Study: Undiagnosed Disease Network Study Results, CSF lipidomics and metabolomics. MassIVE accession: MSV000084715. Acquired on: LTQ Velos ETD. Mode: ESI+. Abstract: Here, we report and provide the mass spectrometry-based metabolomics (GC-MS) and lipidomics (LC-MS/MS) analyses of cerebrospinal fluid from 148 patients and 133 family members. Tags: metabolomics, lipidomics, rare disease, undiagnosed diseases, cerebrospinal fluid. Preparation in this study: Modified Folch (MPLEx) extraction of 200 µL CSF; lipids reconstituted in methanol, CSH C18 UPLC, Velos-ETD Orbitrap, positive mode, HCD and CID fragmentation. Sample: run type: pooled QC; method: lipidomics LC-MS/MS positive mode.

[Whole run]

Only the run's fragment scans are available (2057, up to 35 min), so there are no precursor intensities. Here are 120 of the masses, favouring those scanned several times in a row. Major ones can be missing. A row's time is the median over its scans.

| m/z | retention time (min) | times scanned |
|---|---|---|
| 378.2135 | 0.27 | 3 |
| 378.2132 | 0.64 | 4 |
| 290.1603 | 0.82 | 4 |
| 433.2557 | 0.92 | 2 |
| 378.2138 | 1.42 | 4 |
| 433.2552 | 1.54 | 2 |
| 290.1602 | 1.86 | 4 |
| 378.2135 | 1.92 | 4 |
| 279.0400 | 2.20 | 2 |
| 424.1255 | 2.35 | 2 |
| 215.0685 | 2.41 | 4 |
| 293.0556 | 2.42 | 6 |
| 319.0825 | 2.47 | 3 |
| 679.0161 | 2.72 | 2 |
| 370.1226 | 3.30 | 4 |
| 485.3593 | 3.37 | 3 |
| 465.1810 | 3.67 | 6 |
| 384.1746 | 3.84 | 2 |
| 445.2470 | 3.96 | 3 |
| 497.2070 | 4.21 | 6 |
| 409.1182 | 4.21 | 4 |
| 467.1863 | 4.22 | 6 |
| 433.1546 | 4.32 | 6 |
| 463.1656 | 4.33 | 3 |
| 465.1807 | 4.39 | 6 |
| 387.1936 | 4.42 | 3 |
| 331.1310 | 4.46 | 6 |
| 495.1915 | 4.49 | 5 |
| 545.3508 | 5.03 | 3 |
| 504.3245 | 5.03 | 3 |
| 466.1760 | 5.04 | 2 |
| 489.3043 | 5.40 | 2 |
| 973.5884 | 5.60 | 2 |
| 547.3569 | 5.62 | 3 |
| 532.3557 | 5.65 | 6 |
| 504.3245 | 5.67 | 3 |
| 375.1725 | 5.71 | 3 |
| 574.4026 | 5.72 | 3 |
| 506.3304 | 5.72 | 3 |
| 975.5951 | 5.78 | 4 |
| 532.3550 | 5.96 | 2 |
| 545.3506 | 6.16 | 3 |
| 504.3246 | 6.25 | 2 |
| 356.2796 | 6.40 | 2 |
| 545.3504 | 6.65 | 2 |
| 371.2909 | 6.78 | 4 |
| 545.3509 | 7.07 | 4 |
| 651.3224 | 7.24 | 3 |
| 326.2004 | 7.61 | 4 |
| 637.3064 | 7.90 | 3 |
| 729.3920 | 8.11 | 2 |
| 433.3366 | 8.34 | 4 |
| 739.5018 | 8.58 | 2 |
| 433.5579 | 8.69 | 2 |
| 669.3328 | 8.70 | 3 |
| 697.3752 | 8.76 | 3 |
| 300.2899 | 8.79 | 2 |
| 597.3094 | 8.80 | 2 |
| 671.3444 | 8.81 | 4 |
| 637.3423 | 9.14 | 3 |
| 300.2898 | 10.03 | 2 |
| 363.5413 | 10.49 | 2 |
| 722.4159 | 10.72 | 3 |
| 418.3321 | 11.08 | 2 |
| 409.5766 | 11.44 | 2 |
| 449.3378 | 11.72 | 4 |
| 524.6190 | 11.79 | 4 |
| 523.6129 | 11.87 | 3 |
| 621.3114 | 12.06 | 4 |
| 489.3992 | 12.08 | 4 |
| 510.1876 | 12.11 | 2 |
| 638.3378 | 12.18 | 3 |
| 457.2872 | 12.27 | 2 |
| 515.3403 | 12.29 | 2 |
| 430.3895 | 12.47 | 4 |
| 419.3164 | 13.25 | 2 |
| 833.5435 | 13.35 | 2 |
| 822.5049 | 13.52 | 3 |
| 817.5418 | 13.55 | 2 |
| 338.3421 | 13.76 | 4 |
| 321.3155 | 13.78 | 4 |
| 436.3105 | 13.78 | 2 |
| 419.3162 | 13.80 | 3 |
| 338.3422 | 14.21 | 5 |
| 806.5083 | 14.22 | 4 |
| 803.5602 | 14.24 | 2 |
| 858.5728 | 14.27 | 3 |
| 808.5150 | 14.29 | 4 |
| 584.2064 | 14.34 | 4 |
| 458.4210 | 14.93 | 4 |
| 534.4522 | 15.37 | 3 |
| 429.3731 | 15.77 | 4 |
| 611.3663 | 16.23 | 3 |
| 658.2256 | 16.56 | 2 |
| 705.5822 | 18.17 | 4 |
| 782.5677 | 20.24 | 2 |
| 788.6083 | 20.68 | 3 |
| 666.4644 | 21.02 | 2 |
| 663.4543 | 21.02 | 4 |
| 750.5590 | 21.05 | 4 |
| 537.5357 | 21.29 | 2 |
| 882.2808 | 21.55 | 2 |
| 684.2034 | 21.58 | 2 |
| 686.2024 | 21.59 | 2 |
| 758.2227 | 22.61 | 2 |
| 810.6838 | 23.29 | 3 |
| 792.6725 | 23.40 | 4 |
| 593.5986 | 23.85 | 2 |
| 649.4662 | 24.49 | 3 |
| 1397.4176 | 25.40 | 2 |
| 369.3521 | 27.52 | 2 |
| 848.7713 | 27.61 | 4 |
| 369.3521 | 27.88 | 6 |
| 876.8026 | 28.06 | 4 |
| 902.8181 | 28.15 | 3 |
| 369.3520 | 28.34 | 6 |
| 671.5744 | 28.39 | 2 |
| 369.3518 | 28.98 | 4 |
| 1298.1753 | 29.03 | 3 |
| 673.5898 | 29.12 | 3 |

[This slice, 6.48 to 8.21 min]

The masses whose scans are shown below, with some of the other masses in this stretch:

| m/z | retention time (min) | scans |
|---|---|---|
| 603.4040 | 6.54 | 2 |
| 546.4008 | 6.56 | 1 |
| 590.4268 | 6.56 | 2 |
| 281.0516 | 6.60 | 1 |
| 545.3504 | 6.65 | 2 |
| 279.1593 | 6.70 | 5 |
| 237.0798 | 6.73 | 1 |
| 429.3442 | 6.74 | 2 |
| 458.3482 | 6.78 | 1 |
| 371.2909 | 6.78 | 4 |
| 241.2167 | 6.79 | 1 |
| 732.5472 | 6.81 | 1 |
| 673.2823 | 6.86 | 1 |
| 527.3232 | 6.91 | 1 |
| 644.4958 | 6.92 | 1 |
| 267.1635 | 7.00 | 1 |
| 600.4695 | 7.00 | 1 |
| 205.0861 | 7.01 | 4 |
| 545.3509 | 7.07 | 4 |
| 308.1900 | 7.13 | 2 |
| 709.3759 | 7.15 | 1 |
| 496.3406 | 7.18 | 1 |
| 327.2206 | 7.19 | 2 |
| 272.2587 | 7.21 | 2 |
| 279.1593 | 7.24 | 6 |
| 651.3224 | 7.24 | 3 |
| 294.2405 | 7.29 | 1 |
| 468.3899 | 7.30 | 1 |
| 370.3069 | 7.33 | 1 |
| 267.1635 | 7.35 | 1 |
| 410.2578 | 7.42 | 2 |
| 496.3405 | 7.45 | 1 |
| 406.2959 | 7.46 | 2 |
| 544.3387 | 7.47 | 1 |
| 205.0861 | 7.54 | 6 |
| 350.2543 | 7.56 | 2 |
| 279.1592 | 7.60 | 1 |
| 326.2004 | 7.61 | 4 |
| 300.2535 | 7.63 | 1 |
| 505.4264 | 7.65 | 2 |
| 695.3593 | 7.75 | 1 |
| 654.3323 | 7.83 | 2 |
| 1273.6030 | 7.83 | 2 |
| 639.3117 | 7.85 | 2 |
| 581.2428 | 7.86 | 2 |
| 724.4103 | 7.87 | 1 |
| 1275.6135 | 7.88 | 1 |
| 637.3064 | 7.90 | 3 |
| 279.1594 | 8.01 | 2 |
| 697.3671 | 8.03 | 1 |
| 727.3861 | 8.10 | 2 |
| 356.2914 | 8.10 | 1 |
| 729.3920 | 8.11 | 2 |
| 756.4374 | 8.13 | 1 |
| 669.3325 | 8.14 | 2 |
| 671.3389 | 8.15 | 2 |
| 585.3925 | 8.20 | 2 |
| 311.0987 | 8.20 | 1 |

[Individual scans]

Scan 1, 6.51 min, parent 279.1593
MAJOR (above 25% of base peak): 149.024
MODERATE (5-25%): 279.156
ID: [M+H]+ of C16H22O4; a weak lead is Dibutyl phthalate, CCCCOC(=O)c1ccccc1C(=O)OCCCC or something close to it. Likely class: Benzene and substituted derivatives.
Assigned peaks:
149.024 C8H5O3+
279.156 C16H23O4+ (precursor)

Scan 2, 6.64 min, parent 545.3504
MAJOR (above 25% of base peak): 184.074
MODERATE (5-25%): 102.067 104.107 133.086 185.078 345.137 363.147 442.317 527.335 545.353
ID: Fragments with one fitting formula: 133.086 C6H13O3+, 104.107 C5H14NO+. Often a marker: 133.086 (polyethylene glycol unit), 104.107 (choline); isomers are possible. No confident formula. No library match.

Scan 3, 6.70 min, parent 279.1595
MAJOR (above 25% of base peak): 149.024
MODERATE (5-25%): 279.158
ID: [M+H]+ of C16H22O4; a weak lead is Dibutyl phthalate, CCCCOC(=O)c1ccccc1C(=O)OCCCC or something close to it.
Assigned peaks:
149.024 C8H5O3+
279.158 C16H23O4+ (precursor)

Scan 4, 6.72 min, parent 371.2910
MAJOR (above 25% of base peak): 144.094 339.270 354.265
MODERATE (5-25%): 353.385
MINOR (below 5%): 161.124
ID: Tentative composition C20H39N2O4+.
Assigned peaks:
144.094 C11H12+•
354.265 C20H36NO4+ loss of NH3

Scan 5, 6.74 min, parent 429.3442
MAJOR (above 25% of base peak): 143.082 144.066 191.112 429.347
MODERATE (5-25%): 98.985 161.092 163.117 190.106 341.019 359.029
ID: Fragments with one fitting formula: 161.092 C6H13N2O3+, 144.066 C6H10NO3+, 143.082 C6H11N2O2+. No confident formula. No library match.

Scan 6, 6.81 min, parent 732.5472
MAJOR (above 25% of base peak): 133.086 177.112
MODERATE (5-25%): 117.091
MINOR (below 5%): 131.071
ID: [M+NH4]+ of C36H74O13; a weak lead is CCCCCCCCCCCCOCCOCCOCCOCCOCCOCCOCCOCCOCCOCCOCCOCCO or something close to it. Likely class: Organooxygen compounds.
Assigned peaks:
117.091 C6H13O2+
131.071 C6H11O3+
133.086 C6H13O3+
177.112 C8H17O4+

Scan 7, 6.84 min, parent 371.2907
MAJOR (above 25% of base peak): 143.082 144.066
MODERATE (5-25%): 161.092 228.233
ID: C20H39N2O4+; most likely C20H38N2O4 as [M+H]+. No structure assigned.
Assigned peaks:
143.082 C6H11N2O2+
144.066 C6H10NO3+
161.092 C6H13N2O3+
228.233 C14H30NO+
Candidates for C20H38N2O4 [M+H]+, with the chance of each:
0.23 CCCCCCCCCCCCCC(=O)NC(CCC(N)=O)C(=O)OC (in silico)
0.77 other

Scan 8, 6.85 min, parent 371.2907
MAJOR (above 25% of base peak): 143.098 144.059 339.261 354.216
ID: Composition C20H39N2O4+; not identified further. A better scan would help confirm this. Some main peaks are unassigned, so the spectrum may be mixed.

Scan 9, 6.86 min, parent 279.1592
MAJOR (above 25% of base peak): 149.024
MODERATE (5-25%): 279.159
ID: [M+H]+ of C16H22O4; a weak lead is Dibutyl phthalate, CCCCOC(=O)c1ccccc1C(=O)OCCCC or something close to it.
Assigned peaks:
149.024 C8H5O3+
279.159 C16H23O4+ (precursor)

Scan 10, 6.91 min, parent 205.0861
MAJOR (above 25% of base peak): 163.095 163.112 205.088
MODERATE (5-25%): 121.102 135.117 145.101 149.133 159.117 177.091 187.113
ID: Tentative composition C12H13O3+. A better scan would help confirm this.

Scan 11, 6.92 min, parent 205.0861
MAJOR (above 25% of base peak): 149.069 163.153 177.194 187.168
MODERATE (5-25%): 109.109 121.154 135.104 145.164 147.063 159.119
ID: Tentative composition C12H13O3+. A better scan would help confirm this. Some main peaks are unassigned, so the spectrum may be mixed.

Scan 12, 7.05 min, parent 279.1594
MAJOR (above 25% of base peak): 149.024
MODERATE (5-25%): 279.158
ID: [M+H]+ of C16H22O4; a weak lead is Dibutyl phthalate, CCCCOC(=O)c1ccccc1C(=O)OCCCC or something close to it.
Assigned peaks:
149.024 C8H5O3+
279.158 C16H23O4+ (precursor)

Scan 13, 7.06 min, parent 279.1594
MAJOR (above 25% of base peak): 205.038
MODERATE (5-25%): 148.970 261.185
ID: Composition C16H23O4+; not identified further. A better scan would help confirm this. Some main peaks are unassigned, so the spectrum may be mixed.

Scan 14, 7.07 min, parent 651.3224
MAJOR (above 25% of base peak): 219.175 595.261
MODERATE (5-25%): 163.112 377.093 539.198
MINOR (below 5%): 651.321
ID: Precursor loses C4H8 to 595.261. Formula candidates: C30H51O15+, score 0.88. If C30H51O15+: assigned product ions: 595.261 C26H43O15+, 539.198 C22H35O15+, 377.093 C11H21O14+, 219.175 C15H23O+, 163.112 C11H15O+. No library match.

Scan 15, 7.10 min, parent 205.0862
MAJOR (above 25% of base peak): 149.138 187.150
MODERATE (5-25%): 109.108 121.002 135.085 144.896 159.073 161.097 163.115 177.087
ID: Tentative composition C12H13O3+. A better scan would help confirm this. Some main peaks are unassigned, so the spectrum may be mixed.

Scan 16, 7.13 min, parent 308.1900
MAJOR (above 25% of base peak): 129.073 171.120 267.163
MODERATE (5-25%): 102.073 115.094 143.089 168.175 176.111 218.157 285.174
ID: Formula candidates: C14H30NO4S+, score 0.71. The first would be C14H29NO4S as [M+H]+. If C14H30NO4S+: assigned ions: 267.163 C12H27O4S+, 218.157 C11H24NOS+, 176.111 C8H18NOS+, 171.120 C10H19S+, 168.175 C11H22N+, 143.089 C8H15S+, 129.073 C7H13S+. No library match.

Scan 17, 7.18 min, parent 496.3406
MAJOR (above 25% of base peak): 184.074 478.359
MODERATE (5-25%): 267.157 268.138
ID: Tentative composition C24H51NO7P+. Likely class: Glycerophospholipids.
Assigned peaks:
184.074 C5H15NO4P+

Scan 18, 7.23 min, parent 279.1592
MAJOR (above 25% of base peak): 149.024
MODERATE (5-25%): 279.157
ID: C16H23O4+; most likely C16H22O4 as [M+H]+. No structure assigned. Likely class: Benzene and substituted derivatives. A better scan would help confirm this.
Assigned peaks:
149.024 C8H5O3+
279.157 C16H23O4+ (precursor)

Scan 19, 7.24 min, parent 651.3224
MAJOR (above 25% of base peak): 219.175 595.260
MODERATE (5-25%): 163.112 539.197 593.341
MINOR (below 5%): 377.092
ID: Precursor loses C4H8 to 595.260. Formula candidates: C30H51O15+, score 0.82. The first would be C30H50O15 as [M+H]+. If C30H51O15+: assigned ions: 595.260 C26H43O15+, 539.197 C22H35O15+, 377.092 C11H21O14+, 219.175 C15H23O+, 163.112 C11H15O+. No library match.

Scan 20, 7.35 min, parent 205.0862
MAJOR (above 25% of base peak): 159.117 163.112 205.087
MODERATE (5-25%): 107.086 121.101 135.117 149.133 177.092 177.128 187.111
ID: Composition C12H13O3+; not identified further. A better scan would help confirm this.

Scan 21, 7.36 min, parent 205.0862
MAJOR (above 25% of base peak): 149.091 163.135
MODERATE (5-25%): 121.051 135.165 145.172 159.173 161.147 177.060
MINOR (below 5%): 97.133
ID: Tentative composition C12H13O3+. A better scan would help confirm this. Some main peaks are unassigned, so the spectrum may be mixed.

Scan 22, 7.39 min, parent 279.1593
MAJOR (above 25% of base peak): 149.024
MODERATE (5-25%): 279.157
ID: [M+H]+ of C16H22O4; a weak lead is Dibutyl phthalate, CCCCOC(=O)c1ccccc1C(=O)OCCCC or something close to it.
Assigned peaks:
149.024 C8H5O3+
279.157 C16H23O4+ (precursor)

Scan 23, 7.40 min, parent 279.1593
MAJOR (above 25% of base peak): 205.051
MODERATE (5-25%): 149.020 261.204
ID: Composition C16H23O4+; not identified further. A better scan would help confirm this. Some main peaks are unassigned, so the spectrum may be mixed.

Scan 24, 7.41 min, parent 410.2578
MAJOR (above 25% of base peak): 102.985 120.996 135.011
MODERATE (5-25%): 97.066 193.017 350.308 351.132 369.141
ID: Tentative composition C19H40NO6S+.
Assigned peaks:
97.066 C6H9O+
102.985 C3H3O2S+
120.996 C3H5O3S+
135.011 C4H7O3S+
193.017 C6H9O5S+
Candidates for C19H36O6S [M+NH4]+, with the chance of each:
0.15 CCCCCCCCCCCCOC(=O)CCS(=O)(=O)CCC(=O)OC (in silico)
0.85 other

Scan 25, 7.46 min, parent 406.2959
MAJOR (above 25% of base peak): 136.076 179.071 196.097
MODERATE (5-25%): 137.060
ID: [M+H]+ of C24H39NO4; probably methyl 3-(4-hydroxyphenyl)-2-(tetradecanoylamino)propanoate, CCCCCCCCCCCCCC(=O)NC(Cc1ccc(O)cc1)C(=O)OC or a near isomer.
Assigned peaks:
136.076 C8H10NO+
137.060 C8H9O2+
179.071 C10H11O3+
196.097 C10H14NO3+

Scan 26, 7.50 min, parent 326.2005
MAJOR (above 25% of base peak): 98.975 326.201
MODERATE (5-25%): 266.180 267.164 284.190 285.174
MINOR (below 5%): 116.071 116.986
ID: Precursor loses C2H2O to 284.190, C2H4O2 to 266.180. No confident formula. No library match.

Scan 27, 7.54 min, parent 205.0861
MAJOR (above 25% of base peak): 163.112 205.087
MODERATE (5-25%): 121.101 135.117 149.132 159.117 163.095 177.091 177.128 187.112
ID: Tentative composition C12H13O3+. A better scan would help confirm this.

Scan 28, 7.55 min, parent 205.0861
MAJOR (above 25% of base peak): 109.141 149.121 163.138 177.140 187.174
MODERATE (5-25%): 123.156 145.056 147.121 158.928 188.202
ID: Tentative composition C12H13O3+. A better scan would help confirm this. Some main peaks are unassigned, so the spectrum may be mixed.

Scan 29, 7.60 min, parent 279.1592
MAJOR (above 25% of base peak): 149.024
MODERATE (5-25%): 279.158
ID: [M+H]+ of C16H22O4; a weak lead is Dibutyl phthalate, CCCCOC(=O)c1ccccc1C(=O)OCCCC or something close to it.
Assigned peaks:
149.024 C8H5O3+
279.158 C16H23O4+ (precursor)

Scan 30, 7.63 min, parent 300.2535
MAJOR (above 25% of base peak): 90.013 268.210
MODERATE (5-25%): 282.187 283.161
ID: Tentative composition C17H34NO3+. Some main peaks are unassigned, so the spectrum may be mixed.

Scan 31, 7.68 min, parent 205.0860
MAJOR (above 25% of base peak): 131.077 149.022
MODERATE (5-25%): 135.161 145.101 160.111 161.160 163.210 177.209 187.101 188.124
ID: Tentative composition C12H13O3+. A better scan would help confirm this. Some main peaks are unassigned, so the spectrum may be mixed.

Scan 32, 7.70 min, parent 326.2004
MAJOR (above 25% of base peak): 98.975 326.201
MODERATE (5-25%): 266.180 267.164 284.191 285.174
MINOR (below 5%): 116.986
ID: Precursor loses C2H2O to 284.191, C2H4O2 to 266.180. No confident formula. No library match.

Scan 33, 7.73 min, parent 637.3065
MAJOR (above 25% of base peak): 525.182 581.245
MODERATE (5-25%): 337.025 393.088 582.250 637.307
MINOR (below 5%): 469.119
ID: Precursor loses C4H8 to 581.245. Formula candidates: C27H50NaO15+, score 0.23; C28H46N4NaO11+, score 0.10. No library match.

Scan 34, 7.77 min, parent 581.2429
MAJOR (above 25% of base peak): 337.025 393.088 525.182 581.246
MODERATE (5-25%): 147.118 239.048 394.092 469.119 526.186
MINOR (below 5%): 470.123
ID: Precursor loses C4H8 to 525.182. Fragments with one fitting formula: 147.118 C11H15+. No confident formula. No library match.

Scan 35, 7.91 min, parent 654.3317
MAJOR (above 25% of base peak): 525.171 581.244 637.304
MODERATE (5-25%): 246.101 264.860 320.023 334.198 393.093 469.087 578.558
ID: Tentative composition C33H54NO8P2+.
Assigned peaks:
581.244 C29H43O8P2+ loss of C4H11N
Candidates for C33H50O8P2 [M+NH4]+, with the chance of each:
0.32 CC(C)(C)c1ccc(OP2(=O)OCC3(CO2)COP(=O)(Oc2ccc(C(C)(C)C)cc2C(C)(C)C)OC3)c(C(C)(C)C)c1
0.68 other

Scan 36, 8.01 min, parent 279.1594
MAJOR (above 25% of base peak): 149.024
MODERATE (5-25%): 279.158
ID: [M+H]+ of C16H22O4; a weak lead is Dibutyl phthalate, CCCCOC(=O)c1ccccc1C(=O)OCCCC or something close to it. Likely class: Benzene and substituted derivatives.
Assigned peaks:
149.024 C8H5O3+
279.158 C16H23O4+ (precursor)

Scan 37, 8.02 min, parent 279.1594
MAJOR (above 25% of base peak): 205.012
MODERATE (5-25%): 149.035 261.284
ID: Composition C16H23O4+; not identified further. A better scan would help confirm this. Some main peaks are unassigned, so the spectrum may be mixed.

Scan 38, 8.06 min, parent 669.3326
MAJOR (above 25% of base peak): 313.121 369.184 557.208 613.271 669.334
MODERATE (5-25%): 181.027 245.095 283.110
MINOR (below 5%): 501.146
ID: Precursor loses C4H8 to 613.271. Formula candidates: C34H55O9P2+, score 0.23. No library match.

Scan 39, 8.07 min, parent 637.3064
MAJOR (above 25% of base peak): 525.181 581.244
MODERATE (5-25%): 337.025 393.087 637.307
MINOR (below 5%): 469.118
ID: Tentative composition C33H51O8P2+. Another ion of the same compound would help confirm this.
Assigned peaks:
337.025 C11H15O8P2+
393.087 C15H23O8P2+
469.118 C21H27O8P2+
525.181 C25H35O8P2+
581.244 C29H43O8P2+ loss of C4H8
637.307 C33H51O8P2+ (precursor)

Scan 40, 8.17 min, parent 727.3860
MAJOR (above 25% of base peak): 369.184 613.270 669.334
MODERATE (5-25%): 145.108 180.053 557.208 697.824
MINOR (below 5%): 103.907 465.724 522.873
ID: Formula candidates: C32H59N2O16+, score 0.09. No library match.

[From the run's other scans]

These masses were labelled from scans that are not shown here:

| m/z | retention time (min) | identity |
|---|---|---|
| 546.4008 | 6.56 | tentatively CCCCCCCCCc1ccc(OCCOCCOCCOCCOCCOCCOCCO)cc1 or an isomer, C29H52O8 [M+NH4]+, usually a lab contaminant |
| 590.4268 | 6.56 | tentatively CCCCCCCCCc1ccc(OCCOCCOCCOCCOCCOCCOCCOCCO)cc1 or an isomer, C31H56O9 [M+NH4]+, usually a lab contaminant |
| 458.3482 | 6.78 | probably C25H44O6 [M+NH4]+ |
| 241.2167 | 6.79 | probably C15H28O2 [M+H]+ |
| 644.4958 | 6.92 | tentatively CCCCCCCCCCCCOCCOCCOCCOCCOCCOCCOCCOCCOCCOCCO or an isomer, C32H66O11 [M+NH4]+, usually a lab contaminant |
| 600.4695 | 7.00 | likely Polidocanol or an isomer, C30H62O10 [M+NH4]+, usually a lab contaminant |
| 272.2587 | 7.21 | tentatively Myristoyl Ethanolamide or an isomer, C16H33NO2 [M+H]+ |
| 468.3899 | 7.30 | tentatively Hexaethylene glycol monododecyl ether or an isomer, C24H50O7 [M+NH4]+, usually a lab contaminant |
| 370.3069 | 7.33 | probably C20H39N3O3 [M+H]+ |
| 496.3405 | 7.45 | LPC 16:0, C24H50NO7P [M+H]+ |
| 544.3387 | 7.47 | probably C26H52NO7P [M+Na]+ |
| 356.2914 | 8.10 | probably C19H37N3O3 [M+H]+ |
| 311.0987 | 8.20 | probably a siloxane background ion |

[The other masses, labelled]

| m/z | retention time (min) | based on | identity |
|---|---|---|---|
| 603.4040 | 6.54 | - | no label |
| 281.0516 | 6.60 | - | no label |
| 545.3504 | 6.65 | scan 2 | no label |
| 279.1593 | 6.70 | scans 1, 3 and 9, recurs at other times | tentatively Dibutyl phthalate or an isomer, C16H22O4 [M+H]+, usually a lab contaminant (perhaps background, or a peak's tail) |
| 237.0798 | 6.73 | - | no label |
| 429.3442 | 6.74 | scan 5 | no label |
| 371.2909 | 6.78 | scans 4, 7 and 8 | probably C20H38N2O4 [M+H]+ |
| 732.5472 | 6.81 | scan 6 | tentatively CCCCCCCCCCCCOCCOCCOCCOCCOCCOCCOCCOCCOCCOCCOCCOCCO or an isomer, C36H74O13 [M+NH4]+, usually a lab contaminant |
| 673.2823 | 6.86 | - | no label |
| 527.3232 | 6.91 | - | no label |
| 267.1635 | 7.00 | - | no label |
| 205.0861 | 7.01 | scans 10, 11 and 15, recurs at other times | tentatively C12H13O3+ (perhaps background, or a peak's tail) |
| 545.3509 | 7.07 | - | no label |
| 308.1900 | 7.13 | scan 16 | no label |
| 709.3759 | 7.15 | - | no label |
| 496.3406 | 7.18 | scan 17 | tentatively C24H51NO7P+ |
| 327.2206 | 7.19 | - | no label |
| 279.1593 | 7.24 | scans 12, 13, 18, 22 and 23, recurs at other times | tentatively Dibutyl phthalate or an isomer, C16H22O4 [M+H]+, usually a lab contaminant (perhaps background, or a peak's tail) |
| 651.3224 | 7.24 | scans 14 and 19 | no label |
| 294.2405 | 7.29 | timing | probably [M+Na]+ of the molecule that gives 272.2587 (tentatively Myristoyl Ethanolamide or an isomer) |
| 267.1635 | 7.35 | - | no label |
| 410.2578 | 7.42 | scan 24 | tentatively C19H40NO6S+ |
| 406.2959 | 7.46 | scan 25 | likely methyl 3-(4-hydroxyphenyl)-2-(tetradecanoylamino)propanoate or an isomer, C24H39NO4 [M+H]+ |
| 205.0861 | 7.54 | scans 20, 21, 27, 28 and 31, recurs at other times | probably C12H13O3+ (perhaps background, or a peak's tail) |
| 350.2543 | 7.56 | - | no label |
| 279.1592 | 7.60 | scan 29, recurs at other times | tentatively Dibutyl phthalate or an isomer, C16H22O4 [M+H]+, usually a lab contaminant (perhaps background, or a peak's tail) |
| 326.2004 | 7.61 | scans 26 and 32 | no label |
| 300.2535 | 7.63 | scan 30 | tentatively C17H34NO3+ (the spectrum may be mixed) |
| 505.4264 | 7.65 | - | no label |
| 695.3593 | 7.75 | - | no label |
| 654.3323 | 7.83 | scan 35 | tentatively C33H54NO8P2+ |
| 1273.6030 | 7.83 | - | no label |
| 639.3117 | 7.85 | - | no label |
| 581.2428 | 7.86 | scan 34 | no label |
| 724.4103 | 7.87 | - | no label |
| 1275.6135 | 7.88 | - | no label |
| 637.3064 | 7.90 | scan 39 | tentatively C33H51O8P2+ |
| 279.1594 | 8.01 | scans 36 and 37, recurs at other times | tentatively Dibutyl phthalate or an isomer, C16H22O4 [M+H]+, usually a lab contaminant (perhaps background, or a peak's tail) |
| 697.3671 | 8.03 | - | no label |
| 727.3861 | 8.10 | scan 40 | no label |
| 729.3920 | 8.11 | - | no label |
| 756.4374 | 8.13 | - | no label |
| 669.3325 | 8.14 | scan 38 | no label |
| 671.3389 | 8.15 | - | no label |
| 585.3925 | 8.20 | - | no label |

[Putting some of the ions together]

- At 7.21 min, 2 masses probably come from one molecule, tentatively Myristoyl Ethanolamide or an isomer (C16H33NO2): 272.2587 [M+H]+ and 294.2405 [M+Na]+.